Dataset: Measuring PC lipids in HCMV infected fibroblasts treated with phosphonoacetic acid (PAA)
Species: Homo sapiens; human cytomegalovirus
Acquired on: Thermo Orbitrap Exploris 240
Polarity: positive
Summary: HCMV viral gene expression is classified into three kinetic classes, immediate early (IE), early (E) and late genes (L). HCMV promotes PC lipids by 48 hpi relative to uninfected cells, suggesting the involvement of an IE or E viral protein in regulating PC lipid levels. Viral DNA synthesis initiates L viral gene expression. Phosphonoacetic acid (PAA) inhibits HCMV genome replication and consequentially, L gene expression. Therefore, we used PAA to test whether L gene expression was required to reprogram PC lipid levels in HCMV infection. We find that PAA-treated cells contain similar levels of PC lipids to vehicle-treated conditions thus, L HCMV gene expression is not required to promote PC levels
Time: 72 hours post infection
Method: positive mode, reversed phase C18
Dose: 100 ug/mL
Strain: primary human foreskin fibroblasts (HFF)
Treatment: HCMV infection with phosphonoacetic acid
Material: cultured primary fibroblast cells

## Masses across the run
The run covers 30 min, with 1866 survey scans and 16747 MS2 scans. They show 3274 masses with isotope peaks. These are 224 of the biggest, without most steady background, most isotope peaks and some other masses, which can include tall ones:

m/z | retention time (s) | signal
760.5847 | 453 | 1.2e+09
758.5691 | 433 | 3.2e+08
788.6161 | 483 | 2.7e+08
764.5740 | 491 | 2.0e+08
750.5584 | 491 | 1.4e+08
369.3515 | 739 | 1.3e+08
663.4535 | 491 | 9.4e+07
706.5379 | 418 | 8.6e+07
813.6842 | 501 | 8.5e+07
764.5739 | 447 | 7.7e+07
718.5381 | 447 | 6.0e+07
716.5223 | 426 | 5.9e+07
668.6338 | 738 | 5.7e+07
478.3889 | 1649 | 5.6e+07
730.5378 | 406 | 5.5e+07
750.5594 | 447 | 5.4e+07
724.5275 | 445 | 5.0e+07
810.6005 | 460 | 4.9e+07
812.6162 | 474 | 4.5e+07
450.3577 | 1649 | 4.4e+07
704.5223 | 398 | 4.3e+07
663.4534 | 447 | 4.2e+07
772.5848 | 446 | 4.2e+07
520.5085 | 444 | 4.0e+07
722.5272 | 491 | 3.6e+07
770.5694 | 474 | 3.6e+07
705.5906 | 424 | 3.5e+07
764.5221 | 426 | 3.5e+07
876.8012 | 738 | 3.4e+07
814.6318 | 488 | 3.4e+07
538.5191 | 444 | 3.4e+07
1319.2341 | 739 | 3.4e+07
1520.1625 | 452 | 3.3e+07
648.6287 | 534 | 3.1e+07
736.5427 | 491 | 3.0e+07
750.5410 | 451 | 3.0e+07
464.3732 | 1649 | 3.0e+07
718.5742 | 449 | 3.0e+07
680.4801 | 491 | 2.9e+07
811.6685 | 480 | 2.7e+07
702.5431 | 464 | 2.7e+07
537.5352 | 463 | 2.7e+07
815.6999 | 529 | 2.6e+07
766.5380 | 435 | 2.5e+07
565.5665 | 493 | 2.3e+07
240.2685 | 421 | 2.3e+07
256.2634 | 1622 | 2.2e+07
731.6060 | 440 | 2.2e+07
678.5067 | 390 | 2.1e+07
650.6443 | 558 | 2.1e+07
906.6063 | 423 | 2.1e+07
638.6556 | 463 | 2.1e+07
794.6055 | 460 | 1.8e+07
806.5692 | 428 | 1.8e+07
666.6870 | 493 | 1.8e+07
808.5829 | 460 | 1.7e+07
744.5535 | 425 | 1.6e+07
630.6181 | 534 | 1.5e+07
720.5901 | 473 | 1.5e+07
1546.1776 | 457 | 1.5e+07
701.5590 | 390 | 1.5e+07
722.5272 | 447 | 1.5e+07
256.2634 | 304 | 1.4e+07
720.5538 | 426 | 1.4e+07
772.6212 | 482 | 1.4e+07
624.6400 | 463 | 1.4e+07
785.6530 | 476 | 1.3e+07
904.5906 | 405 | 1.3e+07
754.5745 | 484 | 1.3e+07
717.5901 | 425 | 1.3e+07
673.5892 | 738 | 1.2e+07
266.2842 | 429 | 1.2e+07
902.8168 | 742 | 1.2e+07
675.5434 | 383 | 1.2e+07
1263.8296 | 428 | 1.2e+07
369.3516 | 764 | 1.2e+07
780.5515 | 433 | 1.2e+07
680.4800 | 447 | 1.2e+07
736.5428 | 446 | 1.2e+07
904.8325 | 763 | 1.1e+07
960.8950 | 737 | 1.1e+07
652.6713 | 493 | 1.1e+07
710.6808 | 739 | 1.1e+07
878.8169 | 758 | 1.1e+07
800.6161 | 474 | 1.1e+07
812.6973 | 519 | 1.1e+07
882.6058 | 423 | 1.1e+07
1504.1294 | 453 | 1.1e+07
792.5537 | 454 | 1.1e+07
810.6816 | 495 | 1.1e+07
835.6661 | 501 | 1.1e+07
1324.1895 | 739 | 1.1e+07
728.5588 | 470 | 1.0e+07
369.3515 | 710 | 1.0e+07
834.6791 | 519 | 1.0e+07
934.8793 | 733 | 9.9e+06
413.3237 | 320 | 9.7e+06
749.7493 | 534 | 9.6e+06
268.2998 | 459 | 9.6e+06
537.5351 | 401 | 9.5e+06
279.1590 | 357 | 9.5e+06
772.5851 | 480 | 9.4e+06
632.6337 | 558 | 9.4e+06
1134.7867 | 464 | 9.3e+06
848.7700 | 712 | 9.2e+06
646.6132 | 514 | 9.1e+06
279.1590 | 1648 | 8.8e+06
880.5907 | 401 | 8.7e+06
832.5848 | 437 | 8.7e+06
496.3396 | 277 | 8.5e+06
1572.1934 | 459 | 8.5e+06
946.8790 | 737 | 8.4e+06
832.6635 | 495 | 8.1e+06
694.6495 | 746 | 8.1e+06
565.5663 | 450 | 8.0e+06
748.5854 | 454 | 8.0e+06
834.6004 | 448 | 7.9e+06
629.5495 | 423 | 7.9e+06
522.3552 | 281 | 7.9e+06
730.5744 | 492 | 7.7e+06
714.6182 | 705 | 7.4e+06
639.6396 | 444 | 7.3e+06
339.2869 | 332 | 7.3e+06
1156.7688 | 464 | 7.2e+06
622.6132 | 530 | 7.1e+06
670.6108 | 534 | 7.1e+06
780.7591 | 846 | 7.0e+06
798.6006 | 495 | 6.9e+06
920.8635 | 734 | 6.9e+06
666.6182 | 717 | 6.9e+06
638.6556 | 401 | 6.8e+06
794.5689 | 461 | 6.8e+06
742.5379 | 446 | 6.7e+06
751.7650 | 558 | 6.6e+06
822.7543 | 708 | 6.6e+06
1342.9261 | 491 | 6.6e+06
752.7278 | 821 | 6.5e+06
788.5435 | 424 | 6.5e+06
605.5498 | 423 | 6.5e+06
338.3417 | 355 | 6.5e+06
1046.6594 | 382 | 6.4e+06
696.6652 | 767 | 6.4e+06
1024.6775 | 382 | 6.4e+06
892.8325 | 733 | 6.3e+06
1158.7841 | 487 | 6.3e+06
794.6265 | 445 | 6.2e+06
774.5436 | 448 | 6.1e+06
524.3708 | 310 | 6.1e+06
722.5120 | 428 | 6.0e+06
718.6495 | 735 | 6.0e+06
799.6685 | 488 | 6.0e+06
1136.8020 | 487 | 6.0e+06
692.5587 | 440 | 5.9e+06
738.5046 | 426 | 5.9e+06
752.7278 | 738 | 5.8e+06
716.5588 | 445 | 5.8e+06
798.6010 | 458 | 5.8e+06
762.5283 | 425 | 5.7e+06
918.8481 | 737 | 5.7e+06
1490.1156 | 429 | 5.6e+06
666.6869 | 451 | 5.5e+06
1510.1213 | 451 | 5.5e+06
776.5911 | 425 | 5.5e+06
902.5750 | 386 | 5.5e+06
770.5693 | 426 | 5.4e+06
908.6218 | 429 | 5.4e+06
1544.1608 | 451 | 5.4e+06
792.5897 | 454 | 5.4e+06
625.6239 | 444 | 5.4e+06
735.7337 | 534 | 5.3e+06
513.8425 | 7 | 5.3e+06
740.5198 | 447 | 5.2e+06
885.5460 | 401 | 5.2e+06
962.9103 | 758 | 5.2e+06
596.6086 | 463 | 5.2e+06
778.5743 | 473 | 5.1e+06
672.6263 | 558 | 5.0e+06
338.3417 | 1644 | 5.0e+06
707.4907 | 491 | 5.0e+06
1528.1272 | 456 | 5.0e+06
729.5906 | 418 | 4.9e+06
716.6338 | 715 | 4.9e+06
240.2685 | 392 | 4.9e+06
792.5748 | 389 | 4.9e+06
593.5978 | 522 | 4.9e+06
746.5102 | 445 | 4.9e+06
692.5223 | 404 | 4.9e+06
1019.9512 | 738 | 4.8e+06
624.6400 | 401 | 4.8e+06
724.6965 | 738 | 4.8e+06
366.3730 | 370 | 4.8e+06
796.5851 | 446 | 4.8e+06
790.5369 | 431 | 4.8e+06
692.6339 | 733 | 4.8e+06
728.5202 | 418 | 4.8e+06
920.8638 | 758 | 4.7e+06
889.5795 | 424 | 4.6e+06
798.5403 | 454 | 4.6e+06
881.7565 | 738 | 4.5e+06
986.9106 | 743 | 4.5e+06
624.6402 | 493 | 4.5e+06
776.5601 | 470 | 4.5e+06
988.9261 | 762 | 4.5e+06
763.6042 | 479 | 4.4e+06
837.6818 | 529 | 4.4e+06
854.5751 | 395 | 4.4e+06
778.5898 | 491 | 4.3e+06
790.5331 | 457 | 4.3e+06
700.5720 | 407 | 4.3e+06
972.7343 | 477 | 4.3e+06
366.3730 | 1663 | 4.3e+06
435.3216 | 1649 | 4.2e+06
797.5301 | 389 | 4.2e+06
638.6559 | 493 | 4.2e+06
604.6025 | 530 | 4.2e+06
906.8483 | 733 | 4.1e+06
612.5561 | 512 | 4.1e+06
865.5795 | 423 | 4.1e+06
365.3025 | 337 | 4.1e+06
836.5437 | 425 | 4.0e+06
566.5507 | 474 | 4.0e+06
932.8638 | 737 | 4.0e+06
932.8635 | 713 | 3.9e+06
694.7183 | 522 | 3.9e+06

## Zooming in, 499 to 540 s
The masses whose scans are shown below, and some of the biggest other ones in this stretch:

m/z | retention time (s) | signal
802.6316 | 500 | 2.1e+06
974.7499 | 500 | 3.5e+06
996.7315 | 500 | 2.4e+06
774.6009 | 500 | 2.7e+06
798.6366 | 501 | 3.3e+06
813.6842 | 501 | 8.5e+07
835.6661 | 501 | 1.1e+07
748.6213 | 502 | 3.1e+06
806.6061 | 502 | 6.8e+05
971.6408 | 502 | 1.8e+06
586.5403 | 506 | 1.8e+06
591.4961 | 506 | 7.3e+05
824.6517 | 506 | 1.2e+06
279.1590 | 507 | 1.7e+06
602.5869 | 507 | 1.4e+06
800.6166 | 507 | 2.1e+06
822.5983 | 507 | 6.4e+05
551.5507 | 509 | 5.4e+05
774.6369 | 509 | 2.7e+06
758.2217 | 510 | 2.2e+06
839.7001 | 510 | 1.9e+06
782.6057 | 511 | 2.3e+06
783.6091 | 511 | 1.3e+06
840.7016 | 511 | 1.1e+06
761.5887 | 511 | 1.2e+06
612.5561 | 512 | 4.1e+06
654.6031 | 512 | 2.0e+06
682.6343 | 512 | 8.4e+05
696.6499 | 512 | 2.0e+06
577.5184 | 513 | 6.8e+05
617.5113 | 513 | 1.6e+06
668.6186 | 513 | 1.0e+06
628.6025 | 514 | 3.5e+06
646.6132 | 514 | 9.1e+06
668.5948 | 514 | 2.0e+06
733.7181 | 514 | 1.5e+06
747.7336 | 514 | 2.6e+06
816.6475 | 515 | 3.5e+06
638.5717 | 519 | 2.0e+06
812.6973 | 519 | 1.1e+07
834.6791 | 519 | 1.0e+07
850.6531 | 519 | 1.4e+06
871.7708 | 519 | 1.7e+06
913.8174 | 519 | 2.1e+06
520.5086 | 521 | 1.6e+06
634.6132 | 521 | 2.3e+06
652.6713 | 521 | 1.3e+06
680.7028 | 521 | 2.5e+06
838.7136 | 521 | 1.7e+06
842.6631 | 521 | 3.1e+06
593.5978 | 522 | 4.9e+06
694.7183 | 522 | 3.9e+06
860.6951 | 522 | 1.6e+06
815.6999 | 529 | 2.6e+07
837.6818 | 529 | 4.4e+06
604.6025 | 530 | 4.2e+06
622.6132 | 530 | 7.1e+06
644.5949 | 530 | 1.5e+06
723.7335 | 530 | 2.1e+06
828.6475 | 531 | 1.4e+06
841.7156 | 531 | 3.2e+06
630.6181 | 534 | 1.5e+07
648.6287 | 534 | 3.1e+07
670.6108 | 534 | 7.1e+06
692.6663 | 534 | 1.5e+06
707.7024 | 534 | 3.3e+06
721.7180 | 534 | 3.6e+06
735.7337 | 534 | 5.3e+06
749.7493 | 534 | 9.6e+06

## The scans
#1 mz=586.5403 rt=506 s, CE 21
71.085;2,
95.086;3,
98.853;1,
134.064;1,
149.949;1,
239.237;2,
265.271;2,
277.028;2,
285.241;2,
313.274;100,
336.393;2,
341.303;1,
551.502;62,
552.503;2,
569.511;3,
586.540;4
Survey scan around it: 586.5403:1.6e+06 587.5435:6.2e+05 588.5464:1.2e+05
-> DG 16:0_16:0, C35H68O5, [M+NH4]+; diacylglycerol by its class-specific fragments. The spectrum gives chain length, not branching or attachment site.
Peak assignments: 313.274 C19H37O3+; 551.502 C35H67O4+; 586.540 precursor

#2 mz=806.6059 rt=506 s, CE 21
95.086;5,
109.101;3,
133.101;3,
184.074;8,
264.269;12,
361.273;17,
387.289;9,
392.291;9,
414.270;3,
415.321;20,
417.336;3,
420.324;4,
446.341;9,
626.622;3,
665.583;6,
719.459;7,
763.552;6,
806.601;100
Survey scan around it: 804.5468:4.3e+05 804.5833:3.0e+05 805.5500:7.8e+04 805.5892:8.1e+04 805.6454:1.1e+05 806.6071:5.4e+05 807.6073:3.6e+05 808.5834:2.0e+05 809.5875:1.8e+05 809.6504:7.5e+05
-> The ion is C47H85NO7P+. Estimated probability 0.93. Class: Glycerophospholipids.
Peak assignments: 95.086 C7H11+; 109.101 C8H13+; 133.101 C10H13+; 184.074 C5H15NO4P+; 264.269 C18H34N+; 361.273 C23H37O3+; 387.289 C25H39O3+; 392.291 C20H43NO4P+; 415.321 C27H43O3+; 417.336 C27H45O3+; 420.324 C22H47NO4P+; 626.622 C43H80NO+; 763.552 C44H78NO7P+•; 806.601 precursor

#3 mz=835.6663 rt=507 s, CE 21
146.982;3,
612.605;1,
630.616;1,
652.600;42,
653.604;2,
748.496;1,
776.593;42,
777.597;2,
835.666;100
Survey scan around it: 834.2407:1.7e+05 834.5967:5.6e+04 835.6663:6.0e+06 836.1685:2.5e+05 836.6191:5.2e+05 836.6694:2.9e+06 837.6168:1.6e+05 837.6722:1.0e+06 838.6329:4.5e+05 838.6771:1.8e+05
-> The ion is C47H93N2NaO6P+. Estimated probability 1.00.
Peak assignments: 146.982 C2H5NaO4P+; 652.600 C42H79NNaO2+; 776.593 C44H84NNaO6P+; 835.666 precursor

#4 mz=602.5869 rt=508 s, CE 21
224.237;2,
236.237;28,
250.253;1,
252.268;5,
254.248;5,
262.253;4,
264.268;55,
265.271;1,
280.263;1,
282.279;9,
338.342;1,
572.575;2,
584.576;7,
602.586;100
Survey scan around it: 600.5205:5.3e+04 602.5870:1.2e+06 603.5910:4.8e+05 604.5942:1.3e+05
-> The ion is C40H76NO2+. Estimated probability 1.00.
Peak assignments: 224.237 C15H30N+; 236.237 C16H30N+; 252.268 C17H34N+; 254.248 C16H32NO+; 262.253 C18H32N+; 264.268 C18H34N+; 282.279 C18H36NO+; 572.575 C39H74NO+; 584.576 C40H74NO+; 602.586 precursor

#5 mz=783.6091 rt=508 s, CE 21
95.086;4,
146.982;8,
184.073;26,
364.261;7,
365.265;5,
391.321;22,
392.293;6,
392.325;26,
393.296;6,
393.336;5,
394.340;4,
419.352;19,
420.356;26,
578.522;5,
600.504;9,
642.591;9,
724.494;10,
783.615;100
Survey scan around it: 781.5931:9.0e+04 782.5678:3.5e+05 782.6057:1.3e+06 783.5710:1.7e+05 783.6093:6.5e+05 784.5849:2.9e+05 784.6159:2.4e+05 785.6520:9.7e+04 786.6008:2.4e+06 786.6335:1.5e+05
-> The ion is C45H85NO7P+. Estimated probability 0.98. Class: Glycerophospholipids. What was isolated is the M+1 isotope of that ion.

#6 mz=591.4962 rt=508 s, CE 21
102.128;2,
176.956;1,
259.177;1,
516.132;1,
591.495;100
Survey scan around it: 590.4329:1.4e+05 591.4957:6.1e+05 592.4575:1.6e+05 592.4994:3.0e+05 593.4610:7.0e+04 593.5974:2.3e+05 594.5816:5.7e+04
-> Appears at about the same time as scan 1, and together they fit one molecule, C35H68O5, as [M+NH4]+ there and [M+Na]+ here. So this ion is probably C35H68NaO5+.

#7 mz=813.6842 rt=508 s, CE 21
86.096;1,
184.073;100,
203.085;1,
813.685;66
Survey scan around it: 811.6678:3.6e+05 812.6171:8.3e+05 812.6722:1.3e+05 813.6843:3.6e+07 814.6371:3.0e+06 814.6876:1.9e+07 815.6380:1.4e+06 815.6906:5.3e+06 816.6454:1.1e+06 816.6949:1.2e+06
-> Likely the lipid SM 42:2;O2 (C47H93N2O6P, [M+H]+). Estimated probability 0.81.
Peak assignments: 184.073 C5H15NO4P+; 813.685 precursor

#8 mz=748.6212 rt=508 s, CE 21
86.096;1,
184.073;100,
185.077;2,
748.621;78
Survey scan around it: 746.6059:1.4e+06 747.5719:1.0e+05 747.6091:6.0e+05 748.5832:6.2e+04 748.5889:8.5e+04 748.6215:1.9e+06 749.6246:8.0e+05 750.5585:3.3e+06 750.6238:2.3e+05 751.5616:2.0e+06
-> Lipid PC O-34:0 (C42H86NO7P, [M+H]+); chains and positions are not fixed. Estimated probability 0.99.
Peak assignments: 184.073 C5H15NO4P+; 748.621 precursor

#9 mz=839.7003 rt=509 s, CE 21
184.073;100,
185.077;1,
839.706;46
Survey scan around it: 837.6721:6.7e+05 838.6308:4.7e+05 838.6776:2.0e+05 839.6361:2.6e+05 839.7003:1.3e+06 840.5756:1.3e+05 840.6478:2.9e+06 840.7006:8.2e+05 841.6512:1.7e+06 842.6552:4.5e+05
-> Likely the lipid SM 44:3;O2 (C49H95N2O6P, [M+H]+). Estimated probability 0.90.
Peak assignments: 184.073 C5H15NO4P+; 839.706 precursor

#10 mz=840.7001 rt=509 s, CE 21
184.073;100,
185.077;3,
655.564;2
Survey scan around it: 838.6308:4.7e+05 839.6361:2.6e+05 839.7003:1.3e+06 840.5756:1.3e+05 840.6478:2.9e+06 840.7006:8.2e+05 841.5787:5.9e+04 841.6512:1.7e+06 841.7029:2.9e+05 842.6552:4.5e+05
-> Likely the lipid SM 44:3;O2 (C49H95N2O6P, [M+H]+). What was isolated is the M+1 isotope of that ion. Estimated probability 0.79. The spectrum may be mixed.

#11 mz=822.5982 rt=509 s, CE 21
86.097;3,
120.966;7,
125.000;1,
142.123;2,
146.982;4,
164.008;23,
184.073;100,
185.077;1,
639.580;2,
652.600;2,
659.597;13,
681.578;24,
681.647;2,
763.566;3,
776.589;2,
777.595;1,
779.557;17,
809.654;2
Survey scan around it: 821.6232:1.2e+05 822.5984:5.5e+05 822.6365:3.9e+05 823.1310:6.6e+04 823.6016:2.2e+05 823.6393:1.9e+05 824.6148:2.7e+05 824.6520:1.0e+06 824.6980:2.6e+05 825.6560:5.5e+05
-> Ion formula probably C45H86NNaO8P+. Estimated probability 0.51.
Peak assignments: 164.008 C2H8NNaO4P+; 659.597 C43H79O4+; 681.578 C43H78NaO4+; 779.557 C43H81NaO8P+

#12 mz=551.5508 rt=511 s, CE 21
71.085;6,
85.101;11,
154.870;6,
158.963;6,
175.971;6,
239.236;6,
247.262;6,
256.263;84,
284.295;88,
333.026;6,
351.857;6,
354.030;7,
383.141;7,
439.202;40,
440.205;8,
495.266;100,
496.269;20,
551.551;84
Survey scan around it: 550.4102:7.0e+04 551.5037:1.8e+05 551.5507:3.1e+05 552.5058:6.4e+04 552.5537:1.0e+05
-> No annotation.

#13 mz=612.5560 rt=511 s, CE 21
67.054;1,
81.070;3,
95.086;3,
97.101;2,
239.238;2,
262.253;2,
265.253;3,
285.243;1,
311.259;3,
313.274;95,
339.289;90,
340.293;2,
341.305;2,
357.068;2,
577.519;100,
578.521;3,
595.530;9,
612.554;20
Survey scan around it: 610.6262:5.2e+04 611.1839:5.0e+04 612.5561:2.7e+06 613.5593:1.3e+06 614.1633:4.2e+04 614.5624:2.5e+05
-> The fragments point to diacylglycerol: DG 16:0_18:1, C37H70O5, [M+NH4]+.
Peak assignments: 313.274 C19H37O3+; 339.289 C21H39O3+; 577.519 C37H69O4+; 595.530 C37H71O5+; 612.554 precursor

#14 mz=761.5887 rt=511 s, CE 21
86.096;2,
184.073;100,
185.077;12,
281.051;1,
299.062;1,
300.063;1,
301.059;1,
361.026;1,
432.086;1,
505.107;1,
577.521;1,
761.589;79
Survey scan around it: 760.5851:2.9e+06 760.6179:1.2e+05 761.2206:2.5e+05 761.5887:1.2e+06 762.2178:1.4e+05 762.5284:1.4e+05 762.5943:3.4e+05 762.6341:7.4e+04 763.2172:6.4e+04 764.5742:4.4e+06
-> Likely the lipid PC 34:1 (C42H82NO8P, [M+H]+). What was isolated is the M+1 isotope of that ion. Estimated probability 0.87.

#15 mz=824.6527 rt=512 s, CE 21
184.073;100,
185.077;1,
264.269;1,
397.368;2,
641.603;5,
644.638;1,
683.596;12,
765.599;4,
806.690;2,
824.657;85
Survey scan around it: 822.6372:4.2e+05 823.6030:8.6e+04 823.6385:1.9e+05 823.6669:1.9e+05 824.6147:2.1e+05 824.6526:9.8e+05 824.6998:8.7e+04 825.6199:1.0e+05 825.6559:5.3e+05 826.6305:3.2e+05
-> [M+H]+ of PC O-40:4, C48H90NO7P (rule-based lipid annotation).
Peak assignments: 184.073 C5H15NO4P+; 641.603 C47H77+; 683.596 C45H79O4+; 824.657 precursor

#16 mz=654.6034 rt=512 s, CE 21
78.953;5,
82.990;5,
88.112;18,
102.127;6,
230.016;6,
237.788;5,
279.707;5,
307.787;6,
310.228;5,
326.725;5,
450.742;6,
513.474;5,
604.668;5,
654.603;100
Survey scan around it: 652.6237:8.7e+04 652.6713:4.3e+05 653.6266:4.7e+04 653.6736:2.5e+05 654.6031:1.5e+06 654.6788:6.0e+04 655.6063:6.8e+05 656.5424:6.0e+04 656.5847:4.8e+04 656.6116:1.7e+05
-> Ion formula probably C40H80NO5+. A better scan would help confirm this.

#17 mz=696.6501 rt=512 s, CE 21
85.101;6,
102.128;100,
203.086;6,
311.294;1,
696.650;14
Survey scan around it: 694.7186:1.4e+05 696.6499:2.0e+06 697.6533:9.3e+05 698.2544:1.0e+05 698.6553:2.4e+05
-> Ion formula probably C43H86NO5+. Estimated probability 0.74.
Peak assignments: 85.101 C6H13+; 696.650 precursor

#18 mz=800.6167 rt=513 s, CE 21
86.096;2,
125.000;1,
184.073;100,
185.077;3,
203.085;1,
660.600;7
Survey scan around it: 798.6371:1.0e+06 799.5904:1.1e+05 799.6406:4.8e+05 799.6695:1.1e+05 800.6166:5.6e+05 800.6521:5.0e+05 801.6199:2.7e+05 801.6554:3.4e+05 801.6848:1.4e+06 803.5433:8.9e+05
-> The ion is C45H87NO8P+. Estimated probability 1.00.
Peak assignments: 184.073 C5H15NO4P+

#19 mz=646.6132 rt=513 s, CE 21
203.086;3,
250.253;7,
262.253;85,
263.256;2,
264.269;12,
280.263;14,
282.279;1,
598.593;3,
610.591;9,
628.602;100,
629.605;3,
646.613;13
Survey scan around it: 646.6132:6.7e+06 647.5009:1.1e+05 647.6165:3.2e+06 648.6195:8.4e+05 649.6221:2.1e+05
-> The ion is C42H80NO3+. Estimated probability 0.99.
Peak assignments: 250.253 C17H32N+; 262.253 C18H32N+; 264.269 C18H34N+; 280.263 C18H34NO+; 610.591 C42H76NO+; 628.602 C42H78NO2+; 646.613 precursor

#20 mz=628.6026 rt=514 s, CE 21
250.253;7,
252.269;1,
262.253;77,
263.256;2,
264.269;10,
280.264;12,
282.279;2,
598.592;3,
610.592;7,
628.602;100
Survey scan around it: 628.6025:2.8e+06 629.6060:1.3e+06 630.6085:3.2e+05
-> Comes out with scan 19, and together they fit one molecule, C42H79NO3, as [M+H]+ there and [M+H-H2O]+ here. So this ion is probably C42H78NO2+.
Peak assignments: 250.253 C17H32N+; 262.253 C18H32N+; 264.269 C18H34N+; 280.264 C18H34NO+; 610.592 C42H76NO+; 628.602 precursor

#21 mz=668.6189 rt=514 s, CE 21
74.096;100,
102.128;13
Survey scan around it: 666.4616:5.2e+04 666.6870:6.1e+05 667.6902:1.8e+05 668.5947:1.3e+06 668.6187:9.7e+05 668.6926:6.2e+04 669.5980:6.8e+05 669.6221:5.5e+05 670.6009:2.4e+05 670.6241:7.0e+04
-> Ion formula probably C41H82NO5+. Estimated probability 0.86. Class: Glycerolipids. The spectrum may be mixed.

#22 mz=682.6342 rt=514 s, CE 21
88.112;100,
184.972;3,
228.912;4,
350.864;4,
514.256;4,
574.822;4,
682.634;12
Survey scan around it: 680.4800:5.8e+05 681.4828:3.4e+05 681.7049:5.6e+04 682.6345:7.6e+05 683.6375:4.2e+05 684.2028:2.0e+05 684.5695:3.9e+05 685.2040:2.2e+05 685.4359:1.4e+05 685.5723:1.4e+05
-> Ion formula probably C42H84NO5+. Estimated probability 0.79.
Peak assignments: 88.112 C5H14N+; 682.634 precursor

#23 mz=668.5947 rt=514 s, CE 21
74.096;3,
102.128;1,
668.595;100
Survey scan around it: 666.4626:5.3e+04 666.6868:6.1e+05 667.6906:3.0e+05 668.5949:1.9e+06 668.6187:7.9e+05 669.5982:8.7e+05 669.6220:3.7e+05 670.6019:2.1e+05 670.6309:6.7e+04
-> Appears at about the same time as scan 19, and the two masses fit one molecule, C42H79NO3, as [M+H]+ there and [M+Na]+ here. Lipid Cer 42:3;O2 (C42H79NO3, [M+Na]+); chains and positions are not fixed. Another ion of the same compound would help confirm this. Estimated probability 0.93.
Peak assignments: 74.096 C4H12N+; 102.128 C6H16N+; 668.595 precursor

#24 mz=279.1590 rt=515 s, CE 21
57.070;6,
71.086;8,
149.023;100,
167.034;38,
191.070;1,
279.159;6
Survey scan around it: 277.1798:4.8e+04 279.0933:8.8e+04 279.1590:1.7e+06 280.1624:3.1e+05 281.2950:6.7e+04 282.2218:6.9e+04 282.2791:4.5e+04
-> [M+H]+ of C16H22O4; best candidate, uncertain: MEHP, CCCCC(CC)COC(=O)c1ccccc1C(=O)O. Estimated probability 0.67.
Ranked candidates for C16H22O4 [M+H]+: 0.67 MEHP, CCCCC(CC)COC(=O)c1ccccc1C(=O)O; 0.04 Octyl hydrogen phthalate, CCCCCCCCOC(=O)c1ccccc1C(=O)O; 0.29 something else
Peak assignments: 57.070 C4H9+; 71.086 C5H11+; 149.023 C8H5O3+; 167.034 C8H7O4+; 279.159 precursor

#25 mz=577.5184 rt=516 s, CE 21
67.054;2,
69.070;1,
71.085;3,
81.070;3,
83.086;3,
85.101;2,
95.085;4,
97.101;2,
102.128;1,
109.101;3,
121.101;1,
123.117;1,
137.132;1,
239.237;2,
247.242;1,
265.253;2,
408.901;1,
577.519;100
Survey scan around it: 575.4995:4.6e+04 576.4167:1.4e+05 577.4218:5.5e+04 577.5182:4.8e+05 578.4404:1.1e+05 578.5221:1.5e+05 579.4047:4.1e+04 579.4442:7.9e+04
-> Comes out with scan 13, which has this ion among its fragments, so it may be a piece broken off in the ion source. Without that clue: The ion is C37H69O4+. Estimated probability 1.00. Class: Glycerolipids.
Peak assignments: 67.054 C5H7+; 69.070 C5H9+; 71.085 C5H11+; 81.070 C6H9+; 83.086 C6H11+; 85.101 C6H13+; 95.085 C7H11+; 97.101 C7H13+; 109.101 C8H13+; 121.101 C9H13+; 123.117 C9H15+; 137.132 C10H17+; 239.237 C16H31O+; 247.242 C18H31+; 265.253 C18H33O+; 577.519 precursor

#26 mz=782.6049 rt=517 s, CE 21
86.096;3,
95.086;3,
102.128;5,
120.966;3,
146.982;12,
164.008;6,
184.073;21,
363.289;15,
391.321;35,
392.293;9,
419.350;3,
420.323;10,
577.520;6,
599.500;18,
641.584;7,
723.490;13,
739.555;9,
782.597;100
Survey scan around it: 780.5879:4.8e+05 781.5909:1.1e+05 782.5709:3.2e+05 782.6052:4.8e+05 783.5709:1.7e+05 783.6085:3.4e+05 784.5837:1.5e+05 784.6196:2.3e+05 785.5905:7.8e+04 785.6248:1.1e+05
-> Neutral losses: C2H8NO4P to 641.584.

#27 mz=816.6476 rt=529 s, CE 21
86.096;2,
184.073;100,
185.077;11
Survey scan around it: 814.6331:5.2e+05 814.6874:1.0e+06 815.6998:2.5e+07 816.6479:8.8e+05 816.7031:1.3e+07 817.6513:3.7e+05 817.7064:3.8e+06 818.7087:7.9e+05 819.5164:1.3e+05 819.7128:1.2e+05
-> Ion C46H91NO8P+, likely [M+H]+ of C46H90NO8P; structure open. Estimated probability 1.00.
Peak assignments: 184.073 C5H15NO4P+

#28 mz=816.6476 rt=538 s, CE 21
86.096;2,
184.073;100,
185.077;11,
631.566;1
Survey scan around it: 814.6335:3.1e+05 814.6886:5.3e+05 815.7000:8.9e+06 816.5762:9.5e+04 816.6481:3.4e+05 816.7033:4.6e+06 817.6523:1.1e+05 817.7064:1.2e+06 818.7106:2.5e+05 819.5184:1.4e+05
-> Ion C46H91NO8P+, likely [M+H]+ of C46H90NO8P; structure open. Estimated probability 1.00. Class: Glycerophospholipids.
Peak assignments: 184.073 C5H15NO4P+

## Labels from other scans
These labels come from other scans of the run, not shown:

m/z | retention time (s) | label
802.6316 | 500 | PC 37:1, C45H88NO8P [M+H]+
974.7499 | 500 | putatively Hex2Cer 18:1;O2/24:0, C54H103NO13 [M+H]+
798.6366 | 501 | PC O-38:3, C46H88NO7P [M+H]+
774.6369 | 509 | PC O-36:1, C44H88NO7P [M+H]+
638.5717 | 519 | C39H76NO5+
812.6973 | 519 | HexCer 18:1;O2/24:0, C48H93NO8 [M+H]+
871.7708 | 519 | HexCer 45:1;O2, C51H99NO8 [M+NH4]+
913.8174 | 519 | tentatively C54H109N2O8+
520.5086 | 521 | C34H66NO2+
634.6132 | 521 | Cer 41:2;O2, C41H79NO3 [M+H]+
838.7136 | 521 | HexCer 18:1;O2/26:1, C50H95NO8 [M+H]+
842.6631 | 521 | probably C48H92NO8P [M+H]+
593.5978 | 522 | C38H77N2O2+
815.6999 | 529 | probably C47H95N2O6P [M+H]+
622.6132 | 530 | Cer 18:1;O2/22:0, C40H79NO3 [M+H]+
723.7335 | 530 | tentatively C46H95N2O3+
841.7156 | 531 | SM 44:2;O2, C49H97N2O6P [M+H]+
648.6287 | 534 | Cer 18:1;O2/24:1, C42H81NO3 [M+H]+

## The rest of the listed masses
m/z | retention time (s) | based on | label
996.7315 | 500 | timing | probably [M+Na]+ of the molecule that gives 974.7499 (putatively Hex2Cer 18:1;O2/24:0)
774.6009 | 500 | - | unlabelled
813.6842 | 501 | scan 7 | likely SM 42:2;O2, C47H93N2O6P [M+H]+
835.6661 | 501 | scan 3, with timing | probably [M+Na]+ of the molecule that gives 813.6842 (likely SM 42:2;O2)
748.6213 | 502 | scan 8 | PC O-34:0, C42H86NO7P [M+H]+
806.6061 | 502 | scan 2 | C47H85NO7P+
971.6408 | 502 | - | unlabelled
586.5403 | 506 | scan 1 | DG 16:0_16:0, C35H68O5 [M+NH4]+
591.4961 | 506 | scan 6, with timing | probably [M+Na]+ of the molecule that gives 586.5403 (DG 16:0_16:0)
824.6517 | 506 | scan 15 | PC O-40:4, C48H90NO7P [M+H]+
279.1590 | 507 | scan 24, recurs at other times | tentatively MEHP, C16H22O4 [M+H]+, usually a lab contaminant (perhaps background, or a peak's tail)
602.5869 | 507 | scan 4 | C40H76NO2+
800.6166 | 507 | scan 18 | C45H87NO8P+
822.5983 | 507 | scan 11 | tentatively C45H86NNaO8P+
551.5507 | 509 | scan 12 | unlabelled
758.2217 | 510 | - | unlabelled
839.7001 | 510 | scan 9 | likely SM 44:3;O2, C49H95N2O6P [M+H]+
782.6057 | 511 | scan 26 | unlabelled
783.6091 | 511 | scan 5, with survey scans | probably an isotope peak of 782.6057
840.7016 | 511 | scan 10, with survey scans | probably an isotope peak of 839.7001
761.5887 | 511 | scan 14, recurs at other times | perhaps an isotope peak of C42H83NO8P+ (perhaps background, or a peak's tail)
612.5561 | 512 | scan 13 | DG 16:0_18:1, C37H70O5 [M+NH4]+
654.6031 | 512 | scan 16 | tentatively C40H80NO5+
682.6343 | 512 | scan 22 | tentatively C42H84NO5+
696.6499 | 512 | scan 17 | tentatively C43H86NO5+
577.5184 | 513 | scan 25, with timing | C37H69O4+, probably an in-source fragment of the molecule that gives 612.5561 (DG 16:0_18:1)
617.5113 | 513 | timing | probably [M+Na]+ of the molecule that gives 612.5561 (DG 16:0_18:1)
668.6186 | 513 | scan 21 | tentatively C41H82NO5+ (the spectrum may be mixed)
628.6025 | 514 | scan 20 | C42H78NO2+
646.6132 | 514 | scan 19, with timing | probably [M+H]+ of the molecule that gives 668.5948 (likely Cer 42:3;O2)
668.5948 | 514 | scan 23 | likely Cer 42:3;O2, C42H79NO3 [M+Na]+
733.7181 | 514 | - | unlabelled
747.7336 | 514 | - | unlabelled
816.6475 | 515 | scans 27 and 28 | probably C46H90NO8P [M+H]+
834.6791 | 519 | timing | probably [M+Na]+ of the molecule that gives 812.6973 (HexCer 18:1;O2/24:0)
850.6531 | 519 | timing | probably [M+K]+ of the molecule that gives 812.6973 (HexCer 18:1;O2/24:0)
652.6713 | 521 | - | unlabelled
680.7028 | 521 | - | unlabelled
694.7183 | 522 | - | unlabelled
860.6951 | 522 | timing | probably [M+Na]+ of the molecule that gives 838.7136 (HexCer 18:1;O2/26:1)
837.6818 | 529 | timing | probably [M+Na]+ of the molecule that gives 815.6999 (C47H95N2O6P)
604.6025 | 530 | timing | probably [M+H-H2O]+ of the molecule that gives 622.6132 (Cer 18:1;O2/22:0)
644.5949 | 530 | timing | probably [M+Na]+ of the molecule that gives 622.6132 (Cer 18:1;O2/22:0)
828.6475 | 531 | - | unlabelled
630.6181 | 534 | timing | probably [M+H-H2O]+ of the molecule that gives 648.6287 (Cer 18:1;O2/24:1)
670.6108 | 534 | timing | probably [M+Na]+ of the molecule that gives 648.6287 (Cer 18:1;O2/24:1)
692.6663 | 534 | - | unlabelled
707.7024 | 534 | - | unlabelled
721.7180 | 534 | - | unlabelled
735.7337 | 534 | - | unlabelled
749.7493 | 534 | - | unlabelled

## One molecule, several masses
- At 500 s, 2 masses probably come from one molecule, putatively Hex2Cer 18:1;O2/24:0 (C54H103NO13): 974.7499 [M+H]+ and 996.7315 [M+Na]+.
- At 501 s, 2 masses probably come from one molecule, likely SM 42:2;O2 (C47H93N2O6P): 813.6842 [M+H]+ and 835.6661 [M+Na]+.
- At 506 s, 2 masses probably come from one molecule, DG 16:0_16:0 (C35H68O5): 586.5403 [M+NH4]+ and 591.4961 [M+Na]+.
- At 512 s, 3 masses probably come from one molecule, DG 16:0_18:1 (C37H70O5): 612.5561 [M+NH4]+, 617.5113 [M+Na]+ and 577.5184 fragment.
- At 514 s, 2 masses probably come from one molecule, likely Cer 42:3;O2 (C42H79NO3): 668.5948 [M+Na]+ and 646.6132 [M+H]+.
- At 519 s, 3 masses probably come from one molecule, HexCer 18:1;O2/24:0 (C48H93NO8): 812.6973 [M+H]+, 834.6791 [M+Na]+ and 850.6531 [M+K]+.
- At 521 s, 2 masses probably come from one molecule, HexCer 18:1;O2/26:1 (C50H95NO8): 838.7136 [M+H]+ and 860.6951 [M+Na]+.
- At 529 s, 2 masses probably come from one molecule, C47H95N2O6P: 815.6999 [M+H]+ and 837.6818 [M+Na]+.
- At 530 s, 3 masses probably come from one molecule, Cer 18:1;O2/22:0 (C40H79NO3): 622.6132 [M+H]+, 644.5949 [M+Na]+ and 604.6025 [M+H-H2O]+.
- At 534 s, 3 masses probably come from one molecule, Cer 18:1;O2/24:1 (C42H81NO3): 648.6287 [M+H]+, 670.6108 [M+Na]+ and 630.6181 [M+H-H2O]+.